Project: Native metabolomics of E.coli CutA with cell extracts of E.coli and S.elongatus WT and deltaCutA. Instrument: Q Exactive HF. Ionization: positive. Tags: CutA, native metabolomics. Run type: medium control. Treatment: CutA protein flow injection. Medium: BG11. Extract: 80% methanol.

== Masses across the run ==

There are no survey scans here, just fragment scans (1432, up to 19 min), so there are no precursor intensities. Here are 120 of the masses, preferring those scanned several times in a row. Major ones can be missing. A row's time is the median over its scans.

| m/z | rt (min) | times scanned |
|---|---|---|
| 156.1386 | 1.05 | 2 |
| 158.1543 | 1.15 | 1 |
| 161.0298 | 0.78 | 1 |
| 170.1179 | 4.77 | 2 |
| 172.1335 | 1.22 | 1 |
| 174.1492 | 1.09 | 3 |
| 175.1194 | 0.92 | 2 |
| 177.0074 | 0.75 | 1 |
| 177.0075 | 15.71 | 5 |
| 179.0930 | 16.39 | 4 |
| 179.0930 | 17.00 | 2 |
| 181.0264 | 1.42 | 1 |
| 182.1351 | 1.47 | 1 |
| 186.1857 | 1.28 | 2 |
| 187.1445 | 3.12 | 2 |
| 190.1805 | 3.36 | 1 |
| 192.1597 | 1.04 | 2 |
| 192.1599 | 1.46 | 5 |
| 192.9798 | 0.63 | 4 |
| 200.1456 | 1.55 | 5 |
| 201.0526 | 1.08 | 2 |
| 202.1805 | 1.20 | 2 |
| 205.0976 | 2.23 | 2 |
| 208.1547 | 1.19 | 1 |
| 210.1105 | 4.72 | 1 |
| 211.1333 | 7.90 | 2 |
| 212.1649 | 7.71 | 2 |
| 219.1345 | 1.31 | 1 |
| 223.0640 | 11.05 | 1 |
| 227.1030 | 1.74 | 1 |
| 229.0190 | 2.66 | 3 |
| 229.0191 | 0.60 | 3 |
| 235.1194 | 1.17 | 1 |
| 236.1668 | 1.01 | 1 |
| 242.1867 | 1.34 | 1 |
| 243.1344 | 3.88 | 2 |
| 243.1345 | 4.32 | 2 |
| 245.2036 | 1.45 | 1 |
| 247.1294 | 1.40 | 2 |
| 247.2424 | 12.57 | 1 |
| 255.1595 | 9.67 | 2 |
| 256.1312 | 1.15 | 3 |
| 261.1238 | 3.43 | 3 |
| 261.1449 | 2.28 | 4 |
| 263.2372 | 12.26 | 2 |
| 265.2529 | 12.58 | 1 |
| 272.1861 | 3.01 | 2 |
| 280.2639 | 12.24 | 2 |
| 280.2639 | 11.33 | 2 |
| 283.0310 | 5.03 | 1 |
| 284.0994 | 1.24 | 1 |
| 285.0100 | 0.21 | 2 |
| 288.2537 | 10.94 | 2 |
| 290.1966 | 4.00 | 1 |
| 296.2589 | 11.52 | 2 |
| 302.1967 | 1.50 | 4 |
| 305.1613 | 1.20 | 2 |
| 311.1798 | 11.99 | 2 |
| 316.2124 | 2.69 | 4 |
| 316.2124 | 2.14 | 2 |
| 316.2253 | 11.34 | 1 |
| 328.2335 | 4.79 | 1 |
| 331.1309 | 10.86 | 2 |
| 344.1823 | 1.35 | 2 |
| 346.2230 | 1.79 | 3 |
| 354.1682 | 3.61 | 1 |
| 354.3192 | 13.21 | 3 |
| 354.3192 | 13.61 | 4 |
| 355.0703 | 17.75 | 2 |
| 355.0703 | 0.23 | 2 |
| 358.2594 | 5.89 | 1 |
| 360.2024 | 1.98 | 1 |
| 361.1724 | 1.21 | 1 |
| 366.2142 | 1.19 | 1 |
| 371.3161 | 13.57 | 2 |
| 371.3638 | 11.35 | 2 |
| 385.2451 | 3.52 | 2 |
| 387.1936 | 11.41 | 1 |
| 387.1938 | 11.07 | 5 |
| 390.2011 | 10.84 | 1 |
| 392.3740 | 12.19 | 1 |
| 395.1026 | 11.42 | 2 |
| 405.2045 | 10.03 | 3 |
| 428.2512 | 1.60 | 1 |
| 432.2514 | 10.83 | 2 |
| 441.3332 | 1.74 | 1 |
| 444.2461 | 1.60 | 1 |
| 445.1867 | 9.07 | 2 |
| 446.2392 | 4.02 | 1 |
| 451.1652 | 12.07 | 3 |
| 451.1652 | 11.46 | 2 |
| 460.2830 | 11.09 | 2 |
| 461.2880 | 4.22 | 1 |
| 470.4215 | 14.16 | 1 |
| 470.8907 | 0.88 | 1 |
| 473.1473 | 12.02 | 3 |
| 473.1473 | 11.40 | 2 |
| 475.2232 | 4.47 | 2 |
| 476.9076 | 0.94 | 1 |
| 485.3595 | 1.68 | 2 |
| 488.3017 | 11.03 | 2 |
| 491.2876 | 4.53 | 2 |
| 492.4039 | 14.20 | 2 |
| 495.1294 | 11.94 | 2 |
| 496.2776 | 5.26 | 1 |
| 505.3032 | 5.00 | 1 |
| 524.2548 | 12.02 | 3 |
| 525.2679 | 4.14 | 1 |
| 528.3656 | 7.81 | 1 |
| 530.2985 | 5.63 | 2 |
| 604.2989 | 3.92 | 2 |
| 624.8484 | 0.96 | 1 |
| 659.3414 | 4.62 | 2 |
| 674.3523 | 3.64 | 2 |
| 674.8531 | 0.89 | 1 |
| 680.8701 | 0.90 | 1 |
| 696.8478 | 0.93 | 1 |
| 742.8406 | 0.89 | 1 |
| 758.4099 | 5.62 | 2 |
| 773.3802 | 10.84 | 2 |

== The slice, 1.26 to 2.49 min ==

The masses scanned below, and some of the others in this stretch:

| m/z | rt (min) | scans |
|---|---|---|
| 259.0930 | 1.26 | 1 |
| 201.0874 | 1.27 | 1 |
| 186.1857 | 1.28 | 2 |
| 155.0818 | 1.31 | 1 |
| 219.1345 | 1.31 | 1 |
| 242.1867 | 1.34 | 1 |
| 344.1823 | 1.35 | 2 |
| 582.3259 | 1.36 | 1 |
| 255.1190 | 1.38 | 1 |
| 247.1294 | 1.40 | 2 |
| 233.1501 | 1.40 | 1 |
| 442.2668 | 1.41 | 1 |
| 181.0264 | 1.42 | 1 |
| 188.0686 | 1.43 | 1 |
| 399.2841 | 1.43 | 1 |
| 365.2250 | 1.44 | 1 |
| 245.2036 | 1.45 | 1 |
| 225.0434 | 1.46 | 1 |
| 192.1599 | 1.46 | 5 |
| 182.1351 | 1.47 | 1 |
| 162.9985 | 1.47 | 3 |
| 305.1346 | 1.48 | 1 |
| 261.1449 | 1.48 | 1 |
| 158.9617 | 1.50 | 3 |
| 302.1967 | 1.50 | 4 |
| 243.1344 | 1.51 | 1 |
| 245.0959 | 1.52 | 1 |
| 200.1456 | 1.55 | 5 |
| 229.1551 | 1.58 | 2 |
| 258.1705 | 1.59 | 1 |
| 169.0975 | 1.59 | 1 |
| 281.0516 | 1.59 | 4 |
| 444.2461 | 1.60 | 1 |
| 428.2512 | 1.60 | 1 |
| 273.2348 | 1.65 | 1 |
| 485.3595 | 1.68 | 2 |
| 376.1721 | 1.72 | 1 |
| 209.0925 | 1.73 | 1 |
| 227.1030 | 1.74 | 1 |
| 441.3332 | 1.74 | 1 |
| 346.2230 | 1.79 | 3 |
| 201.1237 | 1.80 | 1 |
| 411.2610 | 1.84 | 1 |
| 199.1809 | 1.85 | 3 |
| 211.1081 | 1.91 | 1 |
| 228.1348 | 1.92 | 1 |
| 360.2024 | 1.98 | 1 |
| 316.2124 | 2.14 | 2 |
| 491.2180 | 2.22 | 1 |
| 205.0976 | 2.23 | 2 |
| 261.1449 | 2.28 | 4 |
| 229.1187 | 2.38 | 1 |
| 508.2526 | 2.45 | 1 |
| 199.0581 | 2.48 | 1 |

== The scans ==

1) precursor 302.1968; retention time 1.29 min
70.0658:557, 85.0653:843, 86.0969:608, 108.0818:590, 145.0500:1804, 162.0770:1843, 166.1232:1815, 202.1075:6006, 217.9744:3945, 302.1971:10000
Best ion formula, uncertain: C15H28NO5+. (p = 0.81).
Chance of each structure for C15H27NO5 [M+H]+: CC1(C)CC(O)CC(C)(C)N1C(CCCC(=O)O)C(=O)O (in silico) 17%; CC1(C)CC(O)CC(C)(C)N1CCOC(=O)CCC(=O)O 11%; none of these 72%
Fragment ions: 302.1971 = C15H28NO5+ (precursor); 202.1075 = C9H16NO4+ (loss of C6H12O); 166.1232 = C10H16NO+ (loss of C5H12O4); 162.0770 = C6H12NO4+ (loss of C9H16O); 145.0500 = C6H9O4+ (loss of C9H19NO); 108.0818 = C7H10N+ (loss of C8H18O5); 86.0969 = C5H12N+; 85.0653 = C5H9O+; 70.0658 = C4H8N+

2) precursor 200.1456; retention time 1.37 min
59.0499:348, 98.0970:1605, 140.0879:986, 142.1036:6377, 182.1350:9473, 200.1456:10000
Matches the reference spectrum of Triisopropanolamine borate. Formula C9H18BNO3, ion [M+H]+, structure CC1CN2CC(C)OB(O1)OC(C)C2.

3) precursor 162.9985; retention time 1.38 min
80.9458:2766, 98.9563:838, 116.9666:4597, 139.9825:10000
Reads as inorganic or metal-containing ion. (p = 0.80)

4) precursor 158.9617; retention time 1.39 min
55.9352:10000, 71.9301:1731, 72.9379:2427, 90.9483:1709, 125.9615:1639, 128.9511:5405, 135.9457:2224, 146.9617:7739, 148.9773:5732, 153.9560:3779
Reads as salt cluster ion. (p = 0.80)

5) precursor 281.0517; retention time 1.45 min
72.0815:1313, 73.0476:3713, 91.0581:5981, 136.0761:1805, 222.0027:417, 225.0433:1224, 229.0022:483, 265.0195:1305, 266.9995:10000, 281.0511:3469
Reads as siloxane background ion. (p = 0.95)

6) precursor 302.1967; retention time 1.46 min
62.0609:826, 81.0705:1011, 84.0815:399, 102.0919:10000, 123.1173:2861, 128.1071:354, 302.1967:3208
Tentatively CC1(C)CC(OC(=O)CCC(=O)O)CC(C)(C)N1CCO (C15H27NO5, [M+H]+). (p = 0.64).
Chance of each structure for C15H27NO5 [M+H]+: CC1(C)CC(OC(=O)CCC(=O)O)CC(C)(C)N1CCO 64%; CC1(C)CC(O)CC(C)(C)N1CCOC(=O)CCC(=O)O 5%; CCON1C(C)(C)CC(OC(=O)CCC(=O)O)CC1(C)C 4%; CC(O)N1C(C)(C)CC(OC(=O)CCC(=O)O)CC1(C)C 3%; none of these 24%
Fragment ions: 302.1967 = C15H28NO5+ (precursor); 123.1173 = C9H15+ (loss of C6H13NO5); 102.0919 = C5H12NO+; 81.0705 = C6H9+; 62.0609 = C2H8NO+

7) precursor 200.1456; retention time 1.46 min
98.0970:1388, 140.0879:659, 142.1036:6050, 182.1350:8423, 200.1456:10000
[M+H]+, C9H18BNO3, CC1CN2CC(C)OB(O1)OC(C)C2, Triisopropanolamine borate [level 2] A positional isomer or stereoisomer could give the same spectrum.

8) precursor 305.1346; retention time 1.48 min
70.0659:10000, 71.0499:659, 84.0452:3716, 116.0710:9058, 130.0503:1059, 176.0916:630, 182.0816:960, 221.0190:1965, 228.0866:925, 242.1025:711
Ion C12H21N2O7+, likely [M+H]+ of C12H20N2O7; structure open. (p = 0.97). Class: Carboxylic acids and derivatives.
Fragment ions: 242.1025 = C11H16NO5+ (loss of CH5NO2); 228.0866 = C10H14NO5+ (loss of C2H7NO2); 182.0816 = C9H12NO3+ (loss of C3H9NO4); 176.0916 = C7H14NO4+ (loss of C5H7NO3); 130.0503 = C5H8NO3+ (loss of C7H13NO4); 116.0710 = C5H10NO2+ (loss of C7H11NO5); 84.0452 = C4H6NO+; 71.0499 = C4H7O+; 70.0659 = C4H8N+

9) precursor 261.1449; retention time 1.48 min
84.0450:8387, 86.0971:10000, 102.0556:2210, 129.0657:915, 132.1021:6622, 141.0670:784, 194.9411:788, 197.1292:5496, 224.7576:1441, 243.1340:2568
Ion C11H21N2O5+, likely [M+H]+ of C11H20N2O5; structure open. (p = 0.97). Class: Carboxylic acids and derivatives.
Chance of each structure for C11H20N2O5 [M+H]+: glutamylisoleucine, CCC(C)C(NC(=O)C(N)CCC(=O)O)C(=O)O 43%; Glu-Leu, CC(C)CC(NC(=O)C(N)CCC(=O)O)C(=O)O 3%; gamma-Glu-Ile, CCC(C)C(NC(=O)CCC(N)C(=O)O)C(=O)O 3%; none of these 51%
Fragment ions: 243.1340 = C11H19N2O4+ (loss of H2O); 197.1292 = C10H17N2O2+ (loss of CH2O2 + H2O); 141.0670 = C6H9N2O2+ (loss of C5H12O3); 132.1021 = C6H14NO2+ (loss of C5H7NO3); 129.0657 = C5H9N2O2+ (loss of C6H12O3); 102.0556 = C4H8NO2+ (loss of C7H13NO3); 86.0971 = C5H12N+ (loss of C6H9NO5); 84.0450 = C4H6NO+ (loss of C7H15NO4)

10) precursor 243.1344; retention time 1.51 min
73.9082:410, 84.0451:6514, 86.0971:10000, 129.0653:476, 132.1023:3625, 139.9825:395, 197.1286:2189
Elutes with scan 9, and together they fit one molecule, C11H20N2O5, as [M+H]+ there and [M+H-H2O]+ here. That would make the ion C11H19N2O4+.
Fragment ions: 197.1286 = C10H17N2O2+ (loss of CH2O2); 132.1023 = C6H14NO2+ (loss of C5H5NO2); 86.0971 = C5H12N+ (loss of C6H7NO4); 84.0451 = C4H6NO+ (loss of C7H13NO3)

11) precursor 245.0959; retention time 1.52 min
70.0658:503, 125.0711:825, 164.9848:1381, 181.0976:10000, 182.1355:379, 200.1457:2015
Tentatively Cyclo(L-Pro-OMet), C[S+]([O-])CCC1NC(=O)C2CCCN2C1=O or a related isomer (C10H16N2O3S, [M+H]+). (p = 0.62). Class: Carboxylic acids and derivatives.
Fragment ions: 181.0976 = C9H13N2O2+ (loss of CH4OS); 125.0711 = C6H9N2O+ (loss of C4H8O2S); 70.0658 = C4H8N+ (loss of C6H9NO3S)

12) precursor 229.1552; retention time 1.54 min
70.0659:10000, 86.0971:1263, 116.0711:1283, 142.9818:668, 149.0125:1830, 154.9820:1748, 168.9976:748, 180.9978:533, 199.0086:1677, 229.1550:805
Ion C11H21N2O3+, likely [M+H]+ of C11H20N2O3; structure open. (p = 0.96). Class: Carboxylic acids and derivatives.
Fragment ions: 229.1550 = C11H21N2O3+ (precursor); 116.0711 = C5H10NO2+ (loss of C6H11NO); 86.0971 = C5H12N+ (loss of C6H9NO3); 70.0659 = C4H8N+ (loss of C7H13NO3)

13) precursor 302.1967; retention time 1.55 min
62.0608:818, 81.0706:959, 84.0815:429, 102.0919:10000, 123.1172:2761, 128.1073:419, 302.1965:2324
Tentatively CC1(C)CC(OC(=O)CCC(=O)O)CC(C)(C)N1CCO (C15H27NO5, [M+H]+). (p = 0.65).
Chance of each structure for C15H27NO5 [M+H]+: CC1(C)CC(OC(=O)CCC(=O)O)CC(C)(C)N1CCO 65%; CC1(C)CC(O)CC(C)(C)N1CCOC(=O)CCC(=O)O 5%; CCON1C(C)(C)CC(OC(=O)CCC(=O)O)CC1(C)C 4%; CC(O)N1C(C)(C)CC(OC(=O)CCC(=O)O)CC1(C)C 3%; none of these 23%
Fragment ions: 302.1965 = C15H28NO5+ (precursor); 128.1073 = C7H14NO+ (loss of C8H14O4); 123.1172 = C9H15+ (loss of C6H13NO5); 102.0919 = C5H12NO+; 84.0815 = C5H10N+; 81.0706 = C6H9+; 62.0608 = C2H8NO+

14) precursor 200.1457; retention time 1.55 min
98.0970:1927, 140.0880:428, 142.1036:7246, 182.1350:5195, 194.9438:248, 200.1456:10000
[M+H]+ of Triisopropanolamine borate (C9H18BNO3); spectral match. CC1CN2CC(C)OB(O1)OC(C)C2 Isomers are not excluded.

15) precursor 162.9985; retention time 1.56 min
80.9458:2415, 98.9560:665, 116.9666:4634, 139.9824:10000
Reads as inorganic or metal-containing ion. (p = 0.80)

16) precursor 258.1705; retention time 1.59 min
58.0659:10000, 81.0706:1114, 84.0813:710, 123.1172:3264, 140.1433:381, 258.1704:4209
Ion C13H24NO4+, likely [M+H]+ of C13H23NO4; structure open. (p = 0.99).
Chance of each structure for C13H23NO4 [M+H]+: 4-oxo-4-(2,2,6,6-tetramethylpiperidin-4-yl)oxybutanoic acid, CC1(C)CC(OC(=O)CCC(=O)O)CC(C)(C)N1 39%; COC(=O)CC(=O)OC1CC(C)(C)NC(C)(C)C1 7%; none of these 54%
Fragment ions: 258.1704 = C13H24NO4+ (precursor); 123.1172 = C9H15+ (loss of C4H9NO4); 84.0813 = C5H10N+ (loss of C8H14O4); 81.0706 = C6H9+ (loss of C7H15NO4); 58.0659 = C3H8N+

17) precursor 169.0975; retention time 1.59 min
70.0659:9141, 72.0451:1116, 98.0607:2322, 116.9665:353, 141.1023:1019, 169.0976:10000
[M+H]+ of C8H12N2O2, probably Cyclo(-Ala-Pro), CC1N=C(O)C2CCCN2C1=O. (p = 0.71). Class: Carboxylic acids and derivatives.
Chance of each structure for C8H12N2O2 [M+H]+: Cyclo(-Ala-Pro), CC1N=C(O)C2CCCN2C1=O 71%; none of these 29%
Fragment ions: 169.0976 = C8H13N2O2+ (precursor); 141.1023 = C7H13N2O+ (loss of CO); 98.0607 = C5H8NO+ (loss of C3H5NO); 72.0451 = C3H6NO+ (loss of C5H7NO); 70.0659 = C4H8N+ pyrrolinium (proline/pyrrolidine immonium)

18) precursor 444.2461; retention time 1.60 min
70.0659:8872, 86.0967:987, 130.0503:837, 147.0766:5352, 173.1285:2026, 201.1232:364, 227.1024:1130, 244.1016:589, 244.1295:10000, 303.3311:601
Ion C19H34N5O7+, likely [M+H]+ of C19H33N5O7; structure open. (p = 0.96).
Fragment ions: 244.1295 = C10H18N3O4+; 173.1285 = C8H17N2O2+; 147.0766 = C5H11N2O3+; 130.0503 = C5H8NO3+; 86.0967 = C5H12N+; 70.0659 = C4H8N+

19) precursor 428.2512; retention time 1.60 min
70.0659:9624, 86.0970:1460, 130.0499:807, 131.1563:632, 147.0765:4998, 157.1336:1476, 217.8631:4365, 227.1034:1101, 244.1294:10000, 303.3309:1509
Ion C19H34N5O6+, likely [M+H]+ of C19H33N5O6; structure open. (p = 0.97). Class: Polypeptides.
Chance of each structure for C19H33N5O6 [M+H]+: CCC(C)C(NC(=O)C(C)N)C(=O)N1CCCC1C(=O)NC(CCC(N)=O)C(=O)O (in silico) 10%; CC(C)CC(NC(=O)C(C)N)C(=O)N1CCCC1C(=O)NC(CCC(N)=O)C(=O)O (in silico) 7%; none of these 83%
Fragment ions: 244.1294 = C10H18N3O4+ (loss of C9H16N2O2); 227.1034 = C10H15N2O4+; 157.1336 = C8H17N2O+; 147.0765 = C5H11N2O3+; 130.0499 = C5H8NO3+; 86.0970 = C5H12N+; 70.0659 = C4H8N+

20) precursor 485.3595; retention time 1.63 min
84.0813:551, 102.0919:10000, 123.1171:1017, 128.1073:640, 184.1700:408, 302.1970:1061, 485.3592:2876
[M+H]+ of C26H48N2O6, probably CC1(C)CC(OC(=O)CCC(=O)OC2CC(C)(C)N(CCO)C(C)(C)C2)CC(C)(C)N1CCO. (p = 0.72). Class: Piperidines.
Chance of each structure for C26H48N2O6 [M+H]+: CC1(C)CC(OC(=O)CCC(=O)OC2CC(C)(C)N(CCO)C(C)(C)C2)CC(C)(C)N1CCO 72%; CCON1C(C)(C)CC(OC(=O)CCC(=O)OC2CC(C)(C)N(OCC)C(C)(C)C2)CC1(C)C 4%; none of these 24%
Fragment ions: 485.3592 = C26H49N2O6+ (precursor); 302.1970 = C15H28NO5+ (piece *OC(=O)CCC(=O)OC1CC(C)(C)N(CCO)C(C)(C)C1); 184.1700 = C11H22NO+ (piece *C1CC(C)(C)N(CCO)C(C)(C)C1); 128.1073 = C7H14NO+; 123.1171 = C9H15+; 102.0919 = C5H12NO+; 84.0813 = C5H10N+ tetrahydropyridinium (piperidine type)

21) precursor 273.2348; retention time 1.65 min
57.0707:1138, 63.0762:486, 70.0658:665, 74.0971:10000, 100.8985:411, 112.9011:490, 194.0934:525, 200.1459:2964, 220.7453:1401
Small ions: 74.0971 C4H12N+, 70.0658 C4H8N+. No confident formula. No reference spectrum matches.

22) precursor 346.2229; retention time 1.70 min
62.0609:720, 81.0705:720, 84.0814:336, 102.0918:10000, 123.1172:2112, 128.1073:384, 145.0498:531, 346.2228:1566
Ion formula C17H32NO6+; adduct and structure open. (p = 0.99).
Fragment ions: 346.2228 = C17H32NO6+ (precursor); 145.0498 = C6H9O4+; 123.1172 = C9H15+; 102.0918 = C5H12NO+; 81.0705 = C6H9+; 62.0609 = C2H8NO+

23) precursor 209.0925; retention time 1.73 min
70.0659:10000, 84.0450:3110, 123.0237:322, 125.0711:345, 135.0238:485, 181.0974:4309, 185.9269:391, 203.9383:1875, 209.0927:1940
Ion formula C10H13N2O3+; adduct and structure open. (p = 1.00). Class: Carboxylic acids and derivatives.
Chance of each structure: 1,7-diazatricyclo[7.3.0.03,7]dodecane-2,6,8-trione, O=C1C2CCC(=O)N2C(=O)C2CCCN12 as [M+H]+ 21%; Cyclo(Pro-Glu), O=C(O)CCC1NC(=O)C2CCCN2C1=O as [M+H-H2O]+ 10%; PyroGlu-Pro, O=C1CCC(C(=O)N2CCCC2C(=O)O)N1 as [M+H-H2O]+ 6%; none of these 63%
Fragment ions: 209.0927 = C10H13N2O3+ (precursor); 181.0974 = C9H13N2O2+ (loss of CO); 84.0450 = C4H6NO+ (loss of C6H7NO2); 70.0659 = C4H8N+ (loss of C6H5NO3)

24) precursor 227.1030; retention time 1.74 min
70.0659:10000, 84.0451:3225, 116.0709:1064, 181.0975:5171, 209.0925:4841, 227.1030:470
[M+H]+, C10H14N2O4, O=C1CCC(C(=O)N2CCCC2C(=O)O)N1, PyroGlu-Pro [level 2]. Belongs to Carboxylic acids and derivatives.
Fragment ions: 227.1030 = C10H15N2O4+ (precursor); 209.0925 = C10H13N2O3+ (loss of H2O); 181.0975 = C9H13N2O2+ (loss of CH2O2); 116.0709 = C5H10NO2+ (loss of C5H5NO2); 84.0451 = C4H6NO+ (piece *C1CCC(=O)N1); 70.0659 = C4H8N+ pyrrolinium (proline/pyrrolidine immonium)

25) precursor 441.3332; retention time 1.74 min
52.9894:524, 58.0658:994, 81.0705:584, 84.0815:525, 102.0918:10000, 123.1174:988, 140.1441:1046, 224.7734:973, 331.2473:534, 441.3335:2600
Ion C24H45N2O5+, likely [M+H]+ of C24H44N2O5; structure open. (p = 0.86).
Chance of each structure for C24H44N2O5 [M+H]+: CC1(C)CC(OC(=O)CCC(=O)OC2CC(C)(C)N(CCO)C(C)(C)C2)CC(C)(C)N1 (in silico) 16%; none of these 84%
Fragment ions: 441.3335 = C24H45N2O5+ (precursor); 140.1441 = C9H18N+; 123.1174 = C9H15+; 102.0918 = C5H12NO+; 84.0815 = C5H10N+; 81.0705 = C6H9+; 58.0658 = C3H8N+

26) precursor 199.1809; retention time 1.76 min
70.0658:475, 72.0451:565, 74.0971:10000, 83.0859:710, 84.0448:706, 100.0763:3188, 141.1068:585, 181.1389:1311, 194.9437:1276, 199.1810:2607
Ion C11H23N2O+, likely [M+H]+ of C11H22N2O; structure open. (p = 0.92). Class: Organic carbonic acids and derivatives.
Chance of each structure for C11H22N2O [M+H]+: 3-cyclohexyl-1,1-diethylurea, CCN(CC)C(=O)NC1CCCCC1 20%; none of these 80%
Fragment ions: 199.1810 = C11H23N2O+ (precursor); 100.0763 = C5H10NO+ (loss of C6H13N); 84.0448 = C4H6NO+ (loss of C7H17N); 83.0859 = C6H11+ (loss of C5H12N2O); 74.0971 = C4H12N+ (loss of C7H11NO); 72.0451 = C3H6NO+ (loss of C8H17N); 70.0658 = C4H8N+ (loss of C7H15NO)

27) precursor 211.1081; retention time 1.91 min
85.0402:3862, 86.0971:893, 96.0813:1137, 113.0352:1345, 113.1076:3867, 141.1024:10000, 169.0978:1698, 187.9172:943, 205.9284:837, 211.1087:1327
Ion formula C10H15N2O3+; adduct and structure open. (p = 0.94). Class: Carboxylic acids and derivatives.
Fragment ions: 211.1087 = C10H15N2O3+ (precursor); 169.0978 = C8H13N2O2+ (loss of C2H2O); 141.1024 = C7H13N2O+ (loss of C3H2O2); 113.1076 = C6H13N2+ (loss of C4H2O3); 113.0352 = C4H5N2O2+ (loss of C6H10O); 96.0813 = C6H10N+ (loss of C4H5NO3); 86.0971 = C5H12N+ (loss of C5H3NO3); 85.0402 = C3H5N2O+ (loss of C7H10O2)

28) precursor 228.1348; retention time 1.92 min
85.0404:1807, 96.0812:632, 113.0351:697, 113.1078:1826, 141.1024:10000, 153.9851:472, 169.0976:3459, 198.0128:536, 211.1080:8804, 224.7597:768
Ion C10H18N3O3+, likely [M+H]+ of C10H17N3O3; structure open. (p = 0.89). Class: Carboxylic acids and derivatives.
Chance of each structure for C10H17N3O3 [M+H]+: Cordycedipeptide A, CCC(C)C1NC(=O)C(CC(N)=O)NC1=O 39%; CC(C)CC1NC(=O)C(CC(N)=O)NC1=O 20%; none of these 41%
Fragment ions: 211.1080 = C10H15N2O3+ (loss of NH3); 169.0976 = C8H13N2O2+ (loss of C2H5NO); 141.1024 = C7H13N2O+ (loss of C3H5NO2); 113.1078 = C6H13N2+ (loss of C4H5NO3); 113.0351 = C4H5N2O2+ (loss of C6H13NO); 96.0812 = C6H10N+ (loss of C4H8N2O3); 85.0404 = C3H5N2O+ (loss of C7H13NO2)

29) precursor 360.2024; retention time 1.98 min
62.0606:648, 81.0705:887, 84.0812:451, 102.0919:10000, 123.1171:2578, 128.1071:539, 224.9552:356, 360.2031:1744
Ion formula C17H30NO7+; adduct and structure open. (p = 0.97).
Fragment ions: 360.2031 = C17H30NO7+ (precursor); 128.1071 = C7H14NO+; 123.1171 = C9H15+; 102.0919 = C5H12NO+; 84.0812 = C5H10N+; 81.0705 = C6H9+; 62.0606 = C2H8NO+

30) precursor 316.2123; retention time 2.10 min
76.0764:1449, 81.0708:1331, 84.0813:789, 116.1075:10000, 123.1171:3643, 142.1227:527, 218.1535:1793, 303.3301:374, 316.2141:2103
Ion C16H30NO5+, likely [M+H]+ of C16H29NO5; structure open. (p = 0.97).
Chance of each structure for C16H29NO5 [M+H]+: CCCON1C(C)(C)CC(OC(=O)CCC(=O)O)CC1(C)C 7%; COCCN1C(C)(C)CC(OC(=O)CCC(=O)O)CC1(C)C (in silico) 6%; none of these 87%
Fragment ions: 316.2141 = C16H30NO5+ (precursor); 142.1227 = C8H16NO+ (loss of C8H14O4); 123.1171 = C9H15+ (loss of C7H15NO5); 116.1075 = C6H14NO+; 84.0813 = C5H10N+; 81.0708 = C6H9+; 76.0764 = C3H10NO+

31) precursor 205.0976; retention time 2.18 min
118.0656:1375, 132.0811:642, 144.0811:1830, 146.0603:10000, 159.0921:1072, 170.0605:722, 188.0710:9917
[M+H]+, C11H12N2O2, [nH]1cc(CC(N)C(=O)O)c2ccccc12, Tryptophan [level 2] Alternative with the same formula: O=C(O)CNCc1c[nH]c2ccccc12. (Organoheterocyclic compounds / Indoles and derivatives).
Fragment ions: 188.0710 = C11H10NO2+ (loss of NH3); 170.0605 = C11H8NO+ (loss of H2O + NH3); 159.0921 = C10H11N2+ (loss of CH2O2); 146.0603 = C9H8NO+ (loss of C2H5NO); 144.0811 = C10H10N+ (loss of CH3NO2); 132.0811 = C9H10N+ (loss of C2H3NO2); 118.0656 = C8H8N+ (loss of C3H5NO2)

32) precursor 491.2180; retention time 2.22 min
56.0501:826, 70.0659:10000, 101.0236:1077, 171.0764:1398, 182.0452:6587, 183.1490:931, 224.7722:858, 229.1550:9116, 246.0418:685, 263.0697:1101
Ion C20H35N4O8S+, likely [M+H]+ of C20H34N4O8S; structure open. (p = 0.98). Class: Polypeptides.
Fragment ions: 229.1550 = C11H21N2O3+; 183.1490 = C10H19N2O+; 182.0452 = C8H8NO4+; 171.0764 = C7H11N2O3+; 101.0236 = C4H5O3+; 70.0659 = C4H8N+; 56.0501 = C3H6N+

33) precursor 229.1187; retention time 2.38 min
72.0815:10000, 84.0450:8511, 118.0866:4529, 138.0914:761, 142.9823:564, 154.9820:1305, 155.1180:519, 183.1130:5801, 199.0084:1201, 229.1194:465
Ion formula C10H17N2O4+; adduct and structure open. (p = 1.00). Class: Carboxylic acids and derivatives.
Chance of each structure for C10H16N2O4 [M+H]+: Pyroglutamylvaline, CC(C)C(NC(=O)C1CCC(=O)N1)C(=O)O 29%; 3-(3,6-dioxo-5-propan-2-ylpiperazin-2-yl)propanoic acid, CC(C)C1NC(=O)C(CCC(=O)O)NC1=O 7%; none of these 64%
Fragment ions: 229.1194 = C10H17N2O4+ (precursor); 183.1130 = C9H15N2O2+ (loss of CH2O2); 155.1180 = C8H15N2O+ (loss of C2H2O3); 138.0914 = C8H12NO+ (loss of C2H5NO3); 118.0866 = C5H12NO2+ (loss of C5H5NO2); 84.0450 = C4H6NO+ (loss of C6H11NO3); 72.0815 = C4H10N+ (loss of C6H7NO4)

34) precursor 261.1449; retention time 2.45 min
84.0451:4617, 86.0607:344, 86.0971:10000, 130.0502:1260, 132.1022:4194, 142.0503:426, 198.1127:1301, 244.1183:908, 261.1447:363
[M+H]+ of gamma-Glutamylleucine (C11H20N2O5); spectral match. CC(C)CC(NC(=O)CCC(N)C(=O)O)C(=O)O Regioisomers cannot be ruled out by MS2. Class: Organic acids and derivatives > Carboxylic acids and derivatives.
Fragment ions: 261.1447 = C11H21N2O5+ (precursor); 244.1183 = C11H18NO5+ (loss of NH3); 198.1127 = C10H16NO3+ (loss of CH5NO2); 142.0503 = C6H8NO3+ (loss of C5H13NO2); 132.1022 = C6H14NO2+ (loss of C5H7NO3); 130.0502 = C5H8NO3+ (loss of C6H13NO2); 86.0971 = C5H12N+ (loss of C6H9NO5); 86.0607 = C4H8NO+ (loss of C7H13NO4); 84.0451 = C4H6NO+ (loss of C7H15NO4)

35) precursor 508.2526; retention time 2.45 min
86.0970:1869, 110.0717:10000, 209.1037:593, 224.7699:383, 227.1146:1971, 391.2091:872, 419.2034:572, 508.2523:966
Ion C22H34N7O7+, likely [M+H]+ of C22H33N7O7; structure open. (p = 0.96). Class: Polypeptides.
Chance of each structure for C22H33N7O7 [M+H]+: CCC(C)C(NC(=O)CNC(=O)C1CCC(=O)N1)C(=O)NC(Cc1cnc[nH]1)C(=O)NC(C)C(=O)O (in silico) 21%; none of these 79%
Fragment ions: 508.2523 = C22H34N7O7+ (precursor); 391.2091 = C18H27N6O4+ (loss of C4H7NO3); 227.1146 = C9H15N4O3+; 209.1037 = C9H13N4O2+; 110.0717 = C5H8N3+; 86.0970 = C5H12N+

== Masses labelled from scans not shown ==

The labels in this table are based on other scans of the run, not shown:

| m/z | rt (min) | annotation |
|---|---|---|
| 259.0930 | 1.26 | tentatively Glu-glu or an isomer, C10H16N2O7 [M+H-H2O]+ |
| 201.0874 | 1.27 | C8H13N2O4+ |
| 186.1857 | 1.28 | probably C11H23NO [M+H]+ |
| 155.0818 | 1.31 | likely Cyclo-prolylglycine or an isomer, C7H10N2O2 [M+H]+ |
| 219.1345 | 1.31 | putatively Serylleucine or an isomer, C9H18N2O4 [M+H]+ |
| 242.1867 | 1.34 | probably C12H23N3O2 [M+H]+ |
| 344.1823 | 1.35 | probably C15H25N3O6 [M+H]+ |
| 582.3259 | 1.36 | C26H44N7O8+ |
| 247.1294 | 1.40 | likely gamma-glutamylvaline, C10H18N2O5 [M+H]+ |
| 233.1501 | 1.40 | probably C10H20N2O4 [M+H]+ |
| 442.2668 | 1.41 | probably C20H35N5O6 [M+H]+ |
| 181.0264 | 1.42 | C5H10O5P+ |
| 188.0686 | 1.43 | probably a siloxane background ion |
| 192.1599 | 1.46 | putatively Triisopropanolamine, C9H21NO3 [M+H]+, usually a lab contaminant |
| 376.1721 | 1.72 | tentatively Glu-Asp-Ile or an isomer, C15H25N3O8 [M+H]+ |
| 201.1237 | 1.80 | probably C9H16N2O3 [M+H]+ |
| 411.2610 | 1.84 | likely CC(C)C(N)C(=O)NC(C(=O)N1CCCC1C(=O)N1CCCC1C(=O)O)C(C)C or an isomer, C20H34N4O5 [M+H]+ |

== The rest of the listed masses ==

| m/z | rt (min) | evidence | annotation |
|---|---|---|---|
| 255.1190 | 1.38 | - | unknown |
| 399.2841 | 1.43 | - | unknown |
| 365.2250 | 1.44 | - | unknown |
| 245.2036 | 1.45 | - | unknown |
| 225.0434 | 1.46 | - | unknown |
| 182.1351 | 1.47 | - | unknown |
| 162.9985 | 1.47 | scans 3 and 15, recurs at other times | probably an inorganic or metal-containing ion (perhaps background, or a peak's tail) |
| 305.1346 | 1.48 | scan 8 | probably C12H20N2O7 [M+H]+ |
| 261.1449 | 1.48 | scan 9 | probably C11H20N2O5 [M+H]+ |
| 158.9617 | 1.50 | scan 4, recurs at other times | probably a salt cluster ion (perhaps background, or a peak's tail) |
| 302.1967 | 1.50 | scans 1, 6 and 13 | tentatively CC1(C)CC(OC(=O)CCC(=O)O)CC(C)(C)N1CCO, C15H27NO5 [M+H]+, usually a lab contaminant |
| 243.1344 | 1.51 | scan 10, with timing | probably [M+H-H2O]+ of the molecule that gives 261.1449 (C11H20N2O5) |
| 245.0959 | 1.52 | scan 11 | tentatively Cyclo(L-Pro-OMet) or an isomer, C10H16N2O3S [M+H]+ |
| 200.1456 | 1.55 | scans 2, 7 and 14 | putatively Triisopropanolamine borate, C9H18BNO3 [M+H]+, usually a lab contaminant |
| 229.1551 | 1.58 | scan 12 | probably C11H20N2O3 [M+H]+ |
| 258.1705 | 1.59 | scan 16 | probably C13H23NO4 [M+H]+ |
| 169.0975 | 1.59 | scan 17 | likely Cyclo(-Ala-Pro), C8H12N2O2 [M+H]+ |
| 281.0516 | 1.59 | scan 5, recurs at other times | probably a siloxane background ion (perhaps background, or a peak's tail) |
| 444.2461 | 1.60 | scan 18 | probably C19H33N5O7 [M+H]+ |
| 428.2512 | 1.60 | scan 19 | probably C19H33N5O6 [M+H]+ |
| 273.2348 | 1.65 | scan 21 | unknown |
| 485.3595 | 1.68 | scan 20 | likely CC1(C)CC(OC(=O)CCC(=O)OC2CC(C)(C)N(CCO)C(C)(C)C2)CC(C)(C)N1CCO, C26H48N2O6 [M+H]+, usually a lab contaminant |
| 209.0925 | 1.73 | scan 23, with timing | probably [M+H-H2O]+ of the molecule that gives 227.1030 (putatively PyroGlu-Pro) |
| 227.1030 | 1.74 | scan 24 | putatively PyroGlu-Pro, C10H14N2O4 [M+H]+ |
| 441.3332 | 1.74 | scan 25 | probably C24H44N2O5 [M+H]+ |
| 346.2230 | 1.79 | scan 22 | C17H32NO6+ |
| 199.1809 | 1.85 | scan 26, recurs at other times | probably C11H22N2O [M+H]+ (perhaps background, or a peak's tail) |
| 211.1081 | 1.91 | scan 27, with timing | probably [M+H-NH3]+ of the molecule that gives 228.1348 (C10H17N3O3) |
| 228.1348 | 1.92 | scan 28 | probably C10H17N3O3 [M+H]+ |
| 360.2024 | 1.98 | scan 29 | C17H30NO7+ |
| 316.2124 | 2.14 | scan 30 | probably C16H29NO5 [M+H]+ |
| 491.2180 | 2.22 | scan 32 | probably C20H34N4O8S [M+H]+ |
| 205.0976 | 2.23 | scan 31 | putatively Tryptophan or an isomer, C11H12N2O2 [M+H]+ |
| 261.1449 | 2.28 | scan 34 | putatively gamma-Glutamylleucine or an isomer, C11H20N2O5 [M+H]+ |
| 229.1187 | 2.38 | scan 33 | C10H17N2O4+ |
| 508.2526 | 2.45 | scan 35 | probably C22H33N7O7 [M+H]+ |
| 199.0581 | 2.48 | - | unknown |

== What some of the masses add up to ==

- At 1.48 min, 2 masses probably come from one molecule, C11H20N2O5: 261.1449 [M+H]+ and 243.1344 [M+H-H2O]+.
- At 1.74 min, 2 masses probably come from one molecule, putatively PyroGlu-Pro (C10H14N2O4): 227.1030 [M+H]+ and 209.0925 [M+H-H2O]+.
- At 1.92 min, 2 masses probably come from one molecule, C10H17N3O3: 228.1348 [M+H]+ and 211.1081 [M+H-NH3]+.